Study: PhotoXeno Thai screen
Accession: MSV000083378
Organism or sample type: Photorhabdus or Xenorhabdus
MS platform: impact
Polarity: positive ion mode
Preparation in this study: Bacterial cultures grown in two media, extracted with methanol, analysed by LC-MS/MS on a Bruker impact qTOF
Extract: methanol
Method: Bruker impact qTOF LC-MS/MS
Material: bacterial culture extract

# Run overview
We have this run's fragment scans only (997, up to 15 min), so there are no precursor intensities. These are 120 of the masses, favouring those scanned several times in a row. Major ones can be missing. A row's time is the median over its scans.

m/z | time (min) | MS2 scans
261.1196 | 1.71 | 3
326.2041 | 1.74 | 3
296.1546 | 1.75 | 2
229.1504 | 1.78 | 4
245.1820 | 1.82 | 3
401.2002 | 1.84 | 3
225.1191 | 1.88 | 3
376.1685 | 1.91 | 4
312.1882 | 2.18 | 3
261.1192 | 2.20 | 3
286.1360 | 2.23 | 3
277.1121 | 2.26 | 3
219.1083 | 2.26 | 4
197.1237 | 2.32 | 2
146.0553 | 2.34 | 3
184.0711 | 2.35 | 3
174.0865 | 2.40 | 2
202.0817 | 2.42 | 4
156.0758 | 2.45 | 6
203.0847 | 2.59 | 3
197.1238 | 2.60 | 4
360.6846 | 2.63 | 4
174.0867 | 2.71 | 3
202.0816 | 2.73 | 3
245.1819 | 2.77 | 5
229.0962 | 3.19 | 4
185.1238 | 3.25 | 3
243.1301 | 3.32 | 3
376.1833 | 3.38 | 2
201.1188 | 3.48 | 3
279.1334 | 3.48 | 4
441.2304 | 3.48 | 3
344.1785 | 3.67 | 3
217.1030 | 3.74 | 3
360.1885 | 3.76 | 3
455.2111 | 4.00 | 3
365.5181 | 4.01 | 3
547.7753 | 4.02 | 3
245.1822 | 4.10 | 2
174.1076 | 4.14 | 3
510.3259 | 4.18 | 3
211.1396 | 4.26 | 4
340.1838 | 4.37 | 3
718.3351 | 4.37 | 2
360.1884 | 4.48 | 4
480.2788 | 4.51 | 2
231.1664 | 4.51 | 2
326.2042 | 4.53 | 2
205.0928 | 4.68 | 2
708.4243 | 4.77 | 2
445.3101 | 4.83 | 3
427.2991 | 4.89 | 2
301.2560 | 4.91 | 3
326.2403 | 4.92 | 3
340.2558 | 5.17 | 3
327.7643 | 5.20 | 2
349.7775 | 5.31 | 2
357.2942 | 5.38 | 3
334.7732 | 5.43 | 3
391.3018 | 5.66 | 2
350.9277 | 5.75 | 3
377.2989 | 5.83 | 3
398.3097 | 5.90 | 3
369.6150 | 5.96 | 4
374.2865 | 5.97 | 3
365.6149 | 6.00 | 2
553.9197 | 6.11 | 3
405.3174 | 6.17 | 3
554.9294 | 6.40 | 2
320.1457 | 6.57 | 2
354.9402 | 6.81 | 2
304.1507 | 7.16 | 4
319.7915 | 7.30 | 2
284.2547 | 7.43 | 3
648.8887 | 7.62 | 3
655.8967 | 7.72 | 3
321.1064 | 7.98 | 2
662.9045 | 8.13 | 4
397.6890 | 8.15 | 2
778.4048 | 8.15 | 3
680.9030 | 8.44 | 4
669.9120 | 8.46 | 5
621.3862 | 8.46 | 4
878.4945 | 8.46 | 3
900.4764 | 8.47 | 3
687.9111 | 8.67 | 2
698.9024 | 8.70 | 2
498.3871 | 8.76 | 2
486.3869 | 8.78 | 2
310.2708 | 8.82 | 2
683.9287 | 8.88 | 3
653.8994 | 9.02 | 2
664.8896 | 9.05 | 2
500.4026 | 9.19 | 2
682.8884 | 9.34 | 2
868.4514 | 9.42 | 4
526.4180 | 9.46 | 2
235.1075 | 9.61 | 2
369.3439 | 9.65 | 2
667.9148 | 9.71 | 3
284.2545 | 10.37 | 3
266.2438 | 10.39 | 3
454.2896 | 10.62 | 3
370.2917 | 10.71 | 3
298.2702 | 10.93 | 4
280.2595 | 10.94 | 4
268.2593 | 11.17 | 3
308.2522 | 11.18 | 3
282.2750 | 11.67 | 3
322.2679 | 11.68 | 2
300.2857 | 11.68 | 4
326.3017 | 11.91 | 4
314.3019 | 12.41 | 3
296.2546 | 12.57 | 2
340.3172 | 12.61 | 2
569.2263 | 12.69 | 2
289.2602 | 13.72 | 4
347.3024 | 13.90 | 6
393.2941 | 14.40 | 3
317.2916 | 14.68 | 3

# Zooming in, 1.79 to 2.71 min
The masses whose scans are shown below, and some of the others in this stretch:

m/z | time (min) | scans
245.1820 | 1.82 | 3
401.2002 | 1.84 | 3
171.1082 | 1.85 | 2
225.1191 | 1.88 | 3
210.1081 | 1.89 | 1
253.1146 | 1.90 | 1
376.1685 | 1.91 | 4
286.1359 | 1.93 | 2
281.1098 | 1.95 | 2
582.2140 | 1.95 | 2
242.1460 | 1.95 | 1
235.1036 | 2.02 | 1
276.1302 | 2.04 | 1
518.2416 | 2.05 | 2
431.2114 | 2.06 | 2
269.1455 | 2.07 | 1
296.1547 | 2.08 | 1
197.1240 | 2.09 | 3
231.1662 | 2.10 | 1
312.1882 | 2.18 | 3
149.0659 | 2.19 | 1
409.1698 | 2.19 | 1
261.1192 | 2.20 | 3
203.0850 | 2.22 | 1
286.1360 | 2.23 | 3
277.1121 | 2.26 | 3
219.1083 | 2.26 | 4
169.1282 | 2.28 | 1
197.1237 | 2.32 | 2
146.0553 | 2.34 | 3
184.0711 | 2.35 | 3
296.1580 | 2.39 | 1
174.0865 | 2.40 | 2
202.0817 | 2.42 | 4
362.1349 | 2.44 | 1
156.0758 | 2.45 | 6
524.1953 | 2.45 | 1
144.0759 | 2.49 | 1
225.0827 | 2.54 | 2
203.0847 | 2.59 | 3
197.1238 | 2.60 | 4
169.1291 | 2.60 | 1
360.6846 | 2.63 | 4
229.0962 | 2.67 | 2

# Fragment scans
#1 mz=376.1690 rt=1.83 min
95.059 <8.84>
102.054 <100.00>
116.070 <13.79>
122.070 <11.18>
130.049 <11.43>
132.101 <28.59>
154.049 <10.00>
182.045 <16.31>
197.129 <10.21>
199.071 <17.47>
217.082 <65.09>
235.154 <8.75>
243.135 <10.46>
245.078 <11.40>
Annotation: C15H26N3O8+; most likely C15H25N3O8 as [M+H]+. No structure assigned. Likely class: Polypeptides.
Chance of each structure for C15H25N3O8 [M+H]+:
- Asp-Glu-Ile, CCC(C)C(NC(=O)C(CCC(=O)O)NC(=O)C(N)CC(=O)O)C(=O)O (0.07)
- Asp-Glu-Leu, CC(C)CC(NC(=O)C(CCC(=O)O)NC(=O)C(N)CC(=O)O)C(=O)O (0.06)
- not listed (0.87)
Assigned peaks:
- 95.059 = C5H7N2+
- 102.054 = C4H8NO2+
- 116.070 = C5H10NO2+
- 122.070 = C6H8N3+
- 130.049 = C5H8NO3+
- 132.101 = C6H14NO2+
- 154.049 = C7H8NO3+
- 182.045 = C8H8NO4+
- 197.129 = C10H17N2O2+
- 199.071 = C8H11N2O4+
- 235.154 = C11H23O5+

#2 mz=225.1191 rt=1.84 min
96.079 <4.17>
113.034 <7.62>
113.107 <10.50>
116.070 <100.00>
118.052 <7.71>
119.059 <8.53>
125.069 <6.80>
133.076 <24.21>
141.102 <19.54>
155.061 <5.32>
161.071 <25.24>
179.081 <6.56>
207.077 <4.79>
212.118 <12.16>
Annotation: Best ion formula, uncertain: C11H17N2O3+. This scan alone may not settle the call.
Assigned peaks:
- 96.079 = C6H10N+
- 113.034 = C4H5N2O2+
- 113.107 = C6H13N2+
- 116.070 = C5H10NO2+
- 119.059 = C7H7N2+
- 125.069 = C6H9N2O+
- 133.076 = C8H9N2+
- 141.102 = C7H13N2O+
- 155.061 = C10H7N2+
- 161.071 = C9H9N2O+
- 179.081 = C9H11N2O2+

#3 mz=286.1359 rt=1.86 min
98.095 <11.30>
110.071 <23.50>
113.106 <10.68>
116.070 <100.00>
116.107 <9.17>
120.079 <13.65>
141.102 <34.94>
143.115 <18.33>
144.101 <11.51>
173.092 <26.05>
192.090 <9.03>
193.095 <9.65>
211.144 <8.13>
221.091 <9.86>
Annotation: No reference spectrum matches. Formula: undetermined. Fragments with one fitting formula: 116.070 C5H10NO2+, 113.106 C6H13N2+, 98.095 C6H12N+.

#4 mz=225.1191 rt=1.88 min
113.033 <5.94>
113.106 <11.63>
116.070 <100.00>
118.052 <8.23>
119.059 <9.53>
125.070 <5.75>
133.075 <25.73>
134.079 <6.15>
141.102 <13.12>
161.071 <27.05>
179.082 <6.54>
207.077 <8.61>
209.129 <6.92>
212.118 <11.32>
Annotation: Best ion formula, uncertain: C11H17N2O3+. This scan alone may not settle the call.
Assigned peaks:
- 113.033 = C4H5N2O2+
- 113.106 = C6H13N2+
- 116.070 = C5H10NO2+
- 119.059 = C7H7N2+
- 125.070 = C6H9N2O+
- 133.075 = C8H9N2+
- 141.102 = C7H13N2O+
- 161.071 = C9H9N2O+
- 179.082 = C9H11N2O2+

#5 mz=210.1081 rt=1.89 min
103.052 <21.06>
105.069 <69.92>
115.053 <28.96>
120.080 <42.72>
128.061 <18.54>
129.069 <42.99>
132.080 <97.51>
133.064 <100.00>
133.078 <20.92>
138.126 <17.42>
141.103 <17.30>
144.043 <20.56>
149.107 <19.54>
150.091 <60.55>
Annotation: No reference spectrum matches. Formula: undetermined. Fragments with one fitting formula: 141.103 C7H13N2O+.

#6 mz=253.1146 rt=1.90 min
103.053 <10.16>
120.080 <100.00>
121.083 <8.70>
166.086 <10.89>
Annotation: Tentatively Ser-phe, NC(CO)C(=O)NC(Cc1ccccc1)C(=O)O or a related isomer (C12H16N2O4, [M+H]+).
Assigned peaks:
- 103.053 = C8H7+
- 120.080 = C8H10N+
- 166.086 = C9H12NO2+

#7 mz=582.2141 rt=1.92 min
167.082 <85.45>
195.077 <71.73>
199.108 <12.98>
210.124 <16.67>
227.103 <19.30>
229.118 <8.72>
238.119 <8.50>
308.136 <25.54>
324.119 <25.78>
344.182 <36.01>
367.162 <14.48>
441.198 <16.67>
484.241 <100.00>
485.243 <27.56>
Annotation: C21H37N5O12P+; most likely C21H36N5O12P as [M+H]+. No structure assigned.
Assigned peaks:
- 484.241 = C21H34N5O8+

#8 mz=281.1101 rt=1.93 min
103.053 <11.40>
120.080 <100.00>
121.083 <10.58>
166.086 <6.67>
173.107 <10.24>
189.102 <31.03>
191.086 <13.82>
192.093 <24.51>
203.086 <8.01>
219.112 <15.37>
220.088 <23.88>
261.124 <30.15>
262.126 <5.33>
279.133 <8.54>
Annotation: C13H17N2O5+; most likely C13H16N2O5 as [M+H]+. No structure assigned. This scan alone may not settle the call.
Chance of each structure for C13H16N2O5 [M+H]+:
- beta-aspartyl-phenylalanine, NC(CC(=O)NC(Cc1ccccc1)C(=O)O)C(=O)O (0.43)
- Asp-Phe, NC(CC(=O)O)C(=O)NC(Cc1ccccc1)C(=O)O (0.05)
- not listed (0.52)
Assigned peaks:
- 103.053 = C8H7+
- 120.080 = C8H10N+
- 166.086 = C9H12NO2+
- 173.107 = C11H13N2+
- 189.102 = C11H13N2O+
- 219.112 = C12H15N2O2+

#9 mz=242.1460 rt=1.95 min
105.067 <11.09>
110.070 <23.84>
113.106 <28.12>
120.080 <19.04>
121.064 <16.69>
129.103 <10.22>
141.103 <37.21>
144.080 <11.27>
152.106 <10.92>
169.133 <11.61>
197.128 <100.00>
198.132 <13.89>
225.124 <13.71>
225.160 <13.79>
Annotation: Best ion formula, uncertain: C11H20N3O3+. This scan alone may not settle the call.
Assigned peaks:
- 105.067 = C3H9N2O2+
- 110.070 = C5H8N3+
- 113.106 = C6H13N2+
- 120.080 = C8H10N+
- 121.064 = C8H9O+
- 141.103 = C7H13N2O+
- 144.080 = C10H10N+
- 152.106 = C9H14NO+
- 169.133 = C9H17N2O+
- 197.128 = C10H17N2O2+
- 225.124 = C11H17N2O3+

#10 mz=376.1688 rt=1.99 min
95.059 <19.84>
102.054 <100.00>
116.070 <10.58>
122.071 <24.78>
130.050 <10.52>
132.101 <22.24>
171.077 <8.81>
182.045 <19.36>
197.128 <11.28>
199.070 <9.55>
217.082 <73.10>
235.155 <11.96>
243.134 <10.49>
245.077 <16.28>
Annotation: C15H26N3O8+; most likely C15H25N3O8 as [M+H]+. No structure assigned.
Chance of each structure for C15H25N3O8 [M+H]+:
- Asp-Glu-Ile, CCC(C)C(NC(=O)C(CCC(=O)O)NC(=O)C(N)CC(=O)O)C(=O)O (0.07)
- Asp-Glu-Leu, CC(C)CC(NC(=O)C(CCC(=O)O)NC(=O)C(N)CC(=O)O)C(=O)O (0.06)
- not listed (0.87)
Assigned peaks:
- 95.059 = C5H7N2+
- 102.054 = C4H8NO2+
- 116.070 = C5H10NO2+
- 122.071 = C6H8N3+
- 130.050 = C5H8NO3+
- 132.101 = C6H14NO2+
- 171.077 = C7H11N2O3+
- 182.045 = C8H8NO4+
- 197.128 = C10H17N2O2+
- 199.070 = C8H11N2O4+
- 217.082 = C8H13N2O5+
- 243.134 = C11H19N2O4+

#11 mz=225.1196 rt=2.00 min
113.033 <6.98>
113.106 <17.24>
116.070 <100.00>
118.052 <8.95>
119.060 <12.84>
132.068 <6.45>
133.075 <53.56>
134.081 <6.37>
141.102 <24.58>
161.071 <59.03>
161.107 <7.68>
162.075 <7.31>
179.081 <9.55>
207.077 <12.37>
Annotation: Best ion formula, uncertain: C11H17N2O3+. This scan alone may not settle the call.
Assigned peaks:
- 113.033 = C4H5N2O2+
- 113.106 = C6H13N2+
- 116.070 = C5H10NO2+
- 119.060 = C7H7N2+
- 133.075 = C8H9N2+
- 141.102 = C7H13N2O+
- 161.071 = C9H9N2O+
- 161.107 = C10H13N2+
- 179.081 = C9H11N2O2+

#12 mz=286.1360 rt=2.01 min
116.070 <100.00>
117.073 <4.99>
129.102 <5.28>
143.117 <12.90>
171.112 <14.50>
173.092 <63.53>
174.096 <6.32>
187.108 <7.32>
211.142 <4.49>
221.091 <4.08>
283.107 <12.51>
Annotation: Best ion formula, uncertain: C15H21NNaO3+.
Assigned peaks:
- 116.070 = C5H10NO2+
- 173.092 = C10H14NaO+
- 187.108 = C11H16NaO+

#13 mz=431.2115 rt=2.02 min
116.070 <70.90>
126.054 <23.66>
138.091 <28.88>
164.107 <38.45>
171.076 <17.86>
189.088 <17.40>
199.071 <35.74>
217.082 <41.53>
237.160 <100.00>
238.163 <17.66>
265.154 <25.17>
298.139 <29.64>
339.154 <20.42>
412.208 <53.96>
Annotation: Best ion formula, uncertain: C18H31N4O8+. This scan alone may not settle the call.
Chance of each structure for C18H30N4O8 [M+H]+:
- CC(C)C(NC(=O)C(CCC(=O)O)NC(=O)C1CCCN1C(=O)C(N)CO)C(=O)O (in silico) (0.12)
- not listed (0.88)
Assigned peaks:
- 116.070 = C5H10NO2+
- 126.054 = C6H8NO2+
- 138.091 = C8H12NO+
- 164.107 = C10H14NO+
- 171.076 = C7H11N2O3+
- 199.071 = C8H11N2O4+
- 217.082 = C8H13N2O5+
- 265.154 = C14H21N2O3+
- 298.139 = C13H20N3O5+
- 339.154 = C16H23N2O6+

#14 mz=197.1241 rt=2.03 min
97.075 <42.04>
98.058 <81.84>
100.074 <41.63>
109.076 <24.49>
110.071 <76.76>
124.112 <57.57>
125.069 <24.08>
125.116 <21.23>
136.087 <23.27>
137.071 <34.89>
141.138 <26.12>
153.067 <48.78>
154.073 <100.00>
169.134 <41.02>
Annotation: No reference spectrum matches. Formula: undetermined. Fragments with one fitting formula: 141.138 C8H17N2+, 124.112 C8H14N+.

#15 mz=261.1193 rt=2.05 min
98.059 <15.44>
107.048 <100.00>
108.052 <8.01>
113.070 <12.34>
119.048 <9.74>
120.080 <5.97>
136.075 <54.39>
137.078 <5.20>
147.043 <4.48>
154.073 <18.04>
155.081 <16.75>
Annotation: [M+H]+ of C14H16N2O3; probably cyclo(tyrosyl-prolyl), O=C1NC(Cc2ccc(O)cc2)C(=O)N2CCCC12 or a near isomer.
Assigned peaks:
- 98.059 = C5H8NO+
- 107.048 = C7H7O+
- 113.070 = C5H9N2O+
- 119.048 = C8H7O+
- 120.080 = C8H10N+
- 136.075 = C8H10NO+
- 147.043 = C9H7O2+
- 155.081 = C7H11N2O2+

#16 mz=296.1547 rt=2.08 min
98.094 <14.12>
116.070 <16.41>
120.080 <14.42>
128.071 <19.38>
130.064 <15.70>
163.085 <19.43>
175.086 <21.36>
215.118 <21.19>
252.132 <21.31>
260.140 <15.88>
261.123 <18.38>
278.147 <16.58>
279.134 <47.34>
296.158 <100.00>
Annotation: Best ion formula, uncertain: C14H22N3O4+.
Assigned peaks:
- 98.094 = C6H12N+
- 116.070 = C5H10NO2+
- 120.080 = C8H10N+
- 128.071 = C6H10NO2+
- 130.064 = C9H8N+
- 163.085 = C9H11N2O+
- 175.086 = C10H11N2O+
- 215.118 = C13H15N2O+
- 252.132 = C12H18N3O3+
- 260.140 = C14H18N3O2+
- 261.123 = C14H17N2O3+
- 278.147 = C14H20N3O3+
- 279.134 = C14H19N2O4+
- 296.158 = C14H22N3O4+ (precursor)

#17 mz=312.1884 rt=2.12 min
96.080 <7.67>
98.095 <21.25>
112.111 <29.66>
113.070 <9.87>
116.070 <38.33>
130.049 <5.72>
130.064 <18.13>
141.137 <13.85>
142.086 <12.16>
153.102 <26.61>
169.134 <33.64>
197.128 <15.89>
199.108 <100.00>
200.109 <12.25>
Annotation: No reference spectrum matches. Tentative formulas, best first: C15H26N3O4+ 0.24. Fragments with one fitting formula: 141.137 C8H17N2+, 116.070 C5H10NO2+, 112.111 C7H14N+, 98.095 C6H12N+.

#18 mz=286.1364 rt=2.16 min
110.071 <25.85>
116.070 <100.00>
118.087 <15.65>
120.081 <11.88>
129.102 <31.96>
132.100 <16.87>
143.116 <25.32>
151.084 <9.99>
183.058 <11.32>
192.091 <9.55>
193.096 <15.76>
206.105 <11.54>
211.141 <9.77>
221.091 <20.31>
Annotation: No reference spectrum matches. Tentative formulas, best first: C12H20N3O5+ 0.10. Fragments with one fitting formula: 118.087 C5H12NO2+, 116.070 C5H10NO2+.

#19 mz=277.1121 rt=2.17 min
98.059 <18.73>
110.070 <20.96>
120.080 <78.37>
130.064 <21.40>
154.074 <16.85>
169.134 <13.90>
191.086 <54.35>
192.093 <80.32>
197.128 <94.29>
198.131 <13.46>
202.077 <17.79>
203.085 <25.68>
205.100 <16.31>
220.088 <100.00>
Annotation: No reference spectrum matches. Formula: undetermined.

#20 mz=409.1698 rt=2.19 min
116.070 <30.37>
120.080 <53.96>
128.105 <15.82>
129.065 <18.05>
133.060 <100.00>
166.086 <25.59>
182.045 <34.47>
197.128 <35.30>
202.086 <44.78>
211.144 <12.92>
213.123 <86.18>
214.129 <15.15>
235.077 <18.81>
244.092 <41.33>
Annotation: Tentatively Asp-Gln-Phe, NC(=O)CCC(NC(=O)C(N)CC(=O)O)C(=O)NC(Cc1ccccc1)C(=O)O or a related isomer (C18H24N4O7, [M+H]+).
Assigned peaks:
- 116.070 = C5H10NO2+
- 120.080 = C8H10N+
- 128.105 = C7H14NO+
- 129.065 = C5H9N2O2+
- 133.060 = C4H9N2O3+
- 166.086 = C9H12NO2+
- 182.045 = C8H8NO4+
- 197.128 = C10H17N2O2+
- 202.086 = C12H12NO2+
- 211.144 = C11H19N2O2+
- 213.123 = C10H17N2O3+
- 235.077 = C9H15O7+
- 244.092 = C9H14N3O5+

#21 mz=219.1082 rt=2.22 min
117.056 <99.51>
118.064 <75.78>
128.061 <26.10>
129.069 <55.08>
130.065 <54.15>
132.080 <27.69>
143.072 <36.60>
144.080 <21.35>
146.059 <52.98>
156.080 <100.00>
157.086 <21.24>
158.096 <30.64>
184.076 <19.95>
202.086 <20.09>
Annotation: C12H15N2O2+; most likely C12H14N2O2 as [M+H]+. No structure assigned.
Assigned peaks:
- 118.064 = C8H8N+
- 129.069 = C10H9+
- 130.065 = C9H8N+
- 132.080 = C9H10N+
- 144.080 = C10H10N+
- 146.059 = C9H8NO+
- 156.080 = C11H10N+
- 158.096 = C11H12N+
- 184.076 = C12H10NO+
- 202.086 = C12H12NO2+

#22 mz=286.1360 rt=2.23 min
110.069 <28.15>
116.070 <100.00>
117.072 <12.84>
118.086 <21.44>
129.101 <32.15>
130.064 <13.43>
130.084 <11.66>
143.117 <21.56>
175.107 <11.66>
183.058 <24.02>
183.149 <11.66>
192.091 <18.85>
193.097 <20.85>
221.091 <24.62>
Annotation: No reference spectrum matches. Formula: undetermined. Fragments with one fitting formula: 118.086 C5H12NO2+, 116.070 C5H10NO2+.

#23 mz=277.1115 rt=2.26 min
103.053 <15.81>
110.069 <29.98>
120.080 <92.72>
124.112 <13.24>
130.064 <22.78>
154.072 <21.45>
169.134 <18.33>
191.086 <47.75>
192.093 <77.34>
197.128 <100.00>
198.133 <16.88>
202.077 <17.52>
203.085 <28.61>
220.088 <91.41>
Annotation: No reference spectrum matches. Formula: undetermined. Fragments with one fitting formula: 124.112 C8H14N+.

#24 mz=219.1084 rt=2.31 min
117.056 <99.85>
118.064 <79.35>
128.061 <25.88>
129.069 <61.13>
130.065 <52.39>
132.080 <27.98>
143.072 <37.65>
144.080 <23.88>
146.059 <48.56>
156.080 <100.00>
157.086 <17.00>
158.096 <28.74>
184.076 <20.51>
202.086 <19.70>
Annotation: C12H15N2O2+; most likely C12H14N2O2 as [M+H]+. No structure assigned.
Assigned peaks:
- 118.064 = C8H8N+
- 129.069 = C10H9+
- 130.065 = C9H8N+
- 132.080 = C9H10N+
- 144.080 = C10H10N+
- 146.059 = C9H8NO+
- 156.080 = C11H10N+
- 158.096 = C11H12N+
- 184.076 = C12H10NO+
- 202.086 = C12H12NO2+

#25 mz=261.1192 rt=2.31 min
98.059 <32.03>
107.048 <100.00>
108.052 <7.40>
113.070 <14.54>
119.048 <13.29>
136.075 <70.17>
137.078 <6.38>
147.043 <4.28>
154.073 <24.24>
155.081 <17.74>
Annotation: [M+H]+ of C14H16N2O3; probably cyclo(tyrosyl-prolyl), O=C1NC(Cc2ccc(O)cc2)C(=O)N2CCCC12 or a near isomer. Likely class: Carboxylic acids and derivatives.
Assigned peaks:
- 98.059 = C5H8NO+
- 107.048 = C7H7O+
- 113.070 = C5H9N2O+
- 119.048 = C8H7O+
- 136.075 = C8H10NO+
- 147.043 = C9H7O2+
- 155.081 = C7H11N2O2+

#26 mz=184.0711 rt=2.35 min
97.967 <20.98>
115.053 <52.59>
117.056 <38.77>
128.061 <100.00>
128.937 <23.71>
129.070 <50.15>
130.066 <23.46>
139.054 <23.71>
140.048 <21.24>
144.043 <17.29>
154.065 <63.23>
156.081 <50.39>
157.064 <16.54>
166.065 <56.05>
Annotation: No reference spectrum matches. Formula: undetermined.

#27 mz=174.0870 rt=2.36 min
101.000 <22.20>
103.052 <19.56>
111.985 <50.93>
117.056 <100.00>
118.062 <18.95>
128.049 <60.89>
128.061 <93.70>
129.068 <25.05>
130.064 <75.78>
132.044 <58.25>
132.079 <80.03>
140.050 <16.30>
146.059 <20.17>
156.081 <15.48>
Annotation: Best ion formula, uncertain: C9H13NNaO+. Another ion of the same compound would help confirm this.

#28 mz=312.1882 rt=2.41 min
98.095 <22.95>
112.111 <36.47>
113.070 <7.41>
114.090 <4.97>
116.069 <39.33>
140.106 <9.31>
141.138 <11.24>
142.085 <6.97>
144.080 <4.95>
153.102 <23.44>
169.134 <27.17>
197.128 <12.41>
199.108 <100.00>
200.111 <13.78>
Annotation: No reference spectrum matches. Tentative formulas, best first: C15H26N3O4+ 0.13. Fragments with one fitting formula: 141.138 C8H17N2+, 116.069 C5H10NO2+, 112.111 C7H14N+, 98.095 C6H12N+.

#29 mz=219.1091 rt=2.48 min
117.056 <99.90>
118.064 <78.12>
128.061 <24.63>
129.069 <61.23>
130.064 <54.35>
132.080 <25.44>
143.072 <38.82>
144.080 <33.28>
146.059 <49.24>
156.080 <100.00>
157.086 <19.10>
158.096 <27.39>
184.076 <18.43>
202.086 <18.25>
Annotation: C12H15N2O2+; most likely C12H14N2O2 as [M+H]+. No structure assigned.
Assigned peaks:
- 118.064 = C8H8N+
- 129.069 = C10H9+
- 130.064 = C9H8N+
- 132.080 = C9H10N+
- 144.080 = C10H10N+
- 146.059 = C9H8NO+
- 156.080 = C11H10N+
- 158.096 = C11H12N+
- 184.076 = C12H10NO+
- 202.086 = C12H12NO2+

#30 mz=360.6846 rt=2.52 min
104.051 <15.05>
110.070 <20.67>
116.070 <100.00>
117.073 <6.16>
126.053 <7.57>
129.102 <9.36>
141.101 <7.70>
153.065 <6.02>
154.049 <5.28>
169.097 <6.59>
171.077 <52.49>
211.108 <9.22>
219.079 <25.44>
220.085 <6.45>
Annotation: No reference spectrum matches. Formula: undetermined. Fragments with one fitting formula: 116.070 C5H10NO2+.

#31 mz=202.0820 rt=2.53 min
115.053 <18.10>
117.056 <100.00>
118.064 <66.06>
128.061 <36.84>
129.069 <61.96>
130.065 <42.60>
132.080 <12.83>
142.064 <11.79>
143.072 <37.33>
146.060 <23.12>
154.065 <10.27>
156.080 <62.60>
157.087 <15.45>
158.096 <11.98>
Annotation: C12H12NO2+; most likely C12H11NO2 as [M+H]+. No structure assigned.
Assigned peaks:
- 115.053 = C9H7+
- 118.064 = C8H8N+
- 129.069 = C10H9+
- 130.065 = C9H8N+
- 132.080 = C9H10N+
- 142.064 = C10H8N+
- 146.060 = C9H8NO+
- 154.065 = C11H8N+
- 156.080 = C11H10N+
- 158.096 = C11H12N+

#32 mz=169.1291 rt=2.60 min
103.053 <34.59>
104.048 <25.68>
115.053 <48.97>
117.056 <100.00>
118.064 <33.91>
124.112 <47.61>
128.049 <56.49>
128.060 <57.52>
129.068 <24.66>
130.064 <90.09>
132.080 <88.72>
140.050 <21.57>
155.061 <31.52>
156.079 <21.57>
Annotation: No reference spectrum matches. Formula: undetermined.

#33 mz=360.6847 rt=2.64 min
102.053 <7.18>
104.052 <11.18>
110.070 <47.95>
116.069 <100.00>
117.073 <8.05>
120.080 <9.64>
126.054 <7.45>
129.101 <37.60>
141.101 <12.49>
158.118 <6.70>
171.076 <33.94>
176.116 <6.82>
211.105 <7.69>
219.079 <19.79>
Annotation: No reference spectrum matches. Formula: undetermined. Fragments with one fitting formula: 116.069 C5H10NO2+, 102.053 C4H8NO2+.

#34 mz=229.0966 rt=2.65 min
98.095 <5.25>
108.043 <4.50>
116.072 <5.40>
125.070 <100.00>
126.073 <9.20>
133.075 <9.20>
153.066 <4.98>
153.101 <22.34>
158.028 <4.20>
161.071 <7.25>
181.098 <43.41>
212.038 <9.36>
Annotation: C10H17N2O2S+; most likely C10H16N2O2S as [M+H]+. No structure assigned. This scan alone may not settle the call.
Chance of each structure for C10H16N2O2S [M+H]+:
- cyclo(methionylpropyl), CSCCC1NC(=O)C2CCCN2C1=O (0.33)
- not listed (0.67)
Assigned peaks:
- 98.095 = C6H12N+
- 108.043 = C6H6NO+
- 116.072 = C5H10NO2+
- 125.070 = C6H9N2O+
- 133.075 = C8H9N2+
- 153.066 = C7H9N2O2+
- 153.101 = C8H13N2O+
- 158.028 = C6H8NO2S+
- 161.071 = C9H9N2O+
- 181.098 = C9H13N2O2+

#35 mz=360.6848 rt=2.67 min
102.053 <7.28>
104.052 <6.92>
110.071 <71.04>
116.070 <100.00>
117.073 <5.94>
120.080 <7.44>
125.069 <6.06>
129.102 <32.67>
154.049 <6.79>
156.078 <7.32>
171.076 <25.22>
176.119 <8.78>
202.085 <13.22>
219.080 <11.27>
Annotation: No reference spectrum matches. Formula: undetermined. Fragments with one fitting formula: 116.070 C5H10NO2+, 102.053 C4H8NO2+.

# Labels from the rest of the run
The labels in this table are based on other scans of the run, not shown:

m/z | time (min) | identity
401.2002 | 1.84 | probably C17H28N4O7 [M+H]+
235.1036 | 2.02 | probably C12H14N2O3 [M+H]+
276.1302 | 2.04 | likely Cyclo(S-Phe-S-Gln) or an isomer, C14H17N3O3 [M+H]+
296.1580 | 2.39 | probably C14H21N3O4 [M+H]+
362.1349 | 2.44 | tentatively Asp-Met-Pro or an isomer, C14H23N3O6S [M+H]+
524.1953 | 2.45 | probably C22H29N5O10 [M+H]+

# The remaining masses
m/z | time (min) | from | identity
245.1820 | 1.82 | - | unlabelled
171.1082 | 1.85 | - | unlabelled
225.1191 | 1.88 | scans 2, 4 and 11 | tentatively C11H17N2O3+
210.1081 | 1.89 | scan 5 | unlabelled
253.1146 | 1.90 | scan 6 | tentatively Ser-phe or an isomer, C12H16N2O4 [M+H]+
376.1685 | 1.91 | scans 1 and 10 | probably C15H25N3O8 [M+H]+
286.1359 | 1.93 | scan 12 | tentatively C15H21NNaO3+
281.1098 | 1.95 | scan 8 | probably C13H16N2O5 [M+H]+
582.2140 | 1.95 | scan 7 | probably C21H36N5O12P [M+H]+
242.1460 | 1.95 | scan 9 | tentatively C11H20N3O3+
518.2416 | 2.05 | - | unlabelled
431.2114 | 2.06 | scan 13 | tentatively C18H31N4O8+
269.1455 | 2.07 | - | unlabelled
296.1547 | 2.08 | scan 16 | tentatively C14H22N3O4+
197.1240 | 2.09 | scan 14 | unlabelled
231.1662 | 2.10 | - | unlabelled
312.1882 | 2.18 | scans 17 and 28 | unlabelled
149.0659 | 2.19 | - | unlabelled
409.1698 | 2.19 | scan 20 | tentatively Asp-Gln-Phe or an isomer, C18H24N4O7 [M+H]+
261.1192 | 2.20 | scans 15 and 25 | likely cyclo(tyrosyl-prolyl) or an isomer, C14H16N2O3 [M+H]+
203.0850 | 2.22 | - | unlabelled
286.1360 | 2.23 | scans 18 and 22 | unlabelled
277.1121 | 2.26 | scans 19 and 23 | unlabelled
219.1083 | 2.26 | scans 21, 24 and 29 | probably C12H14N2O2 [M+H]+
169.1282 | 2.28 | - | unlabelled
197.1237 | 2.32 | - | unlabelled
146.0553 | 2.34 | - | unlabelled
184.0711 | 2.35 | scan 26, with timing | probably [M+H-H2O]+ of the molecule that gives 202.0817 (C12H11NO2)
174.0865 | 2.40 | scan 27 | tentatively C9H13NNaO+
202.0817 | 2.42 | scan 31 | probably C12H11NO2 [M+H]+
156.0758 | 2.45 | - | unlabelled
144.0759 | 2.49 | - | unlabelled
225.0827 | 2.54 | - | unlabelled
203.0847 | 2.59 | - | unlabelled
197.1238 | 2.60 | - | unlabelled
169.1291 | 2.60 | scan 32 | unlabelled
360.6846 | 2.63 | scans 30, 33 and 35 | unlabelled
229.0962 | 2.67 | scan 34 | probably C10H16N2O2S [M+H]+

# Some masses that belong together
- At 2.42 min, 2 masses probably come from one molecule, C12H11NO2: 202.0817 [M+H]+ and 184.0711 [M+H-H2O]+.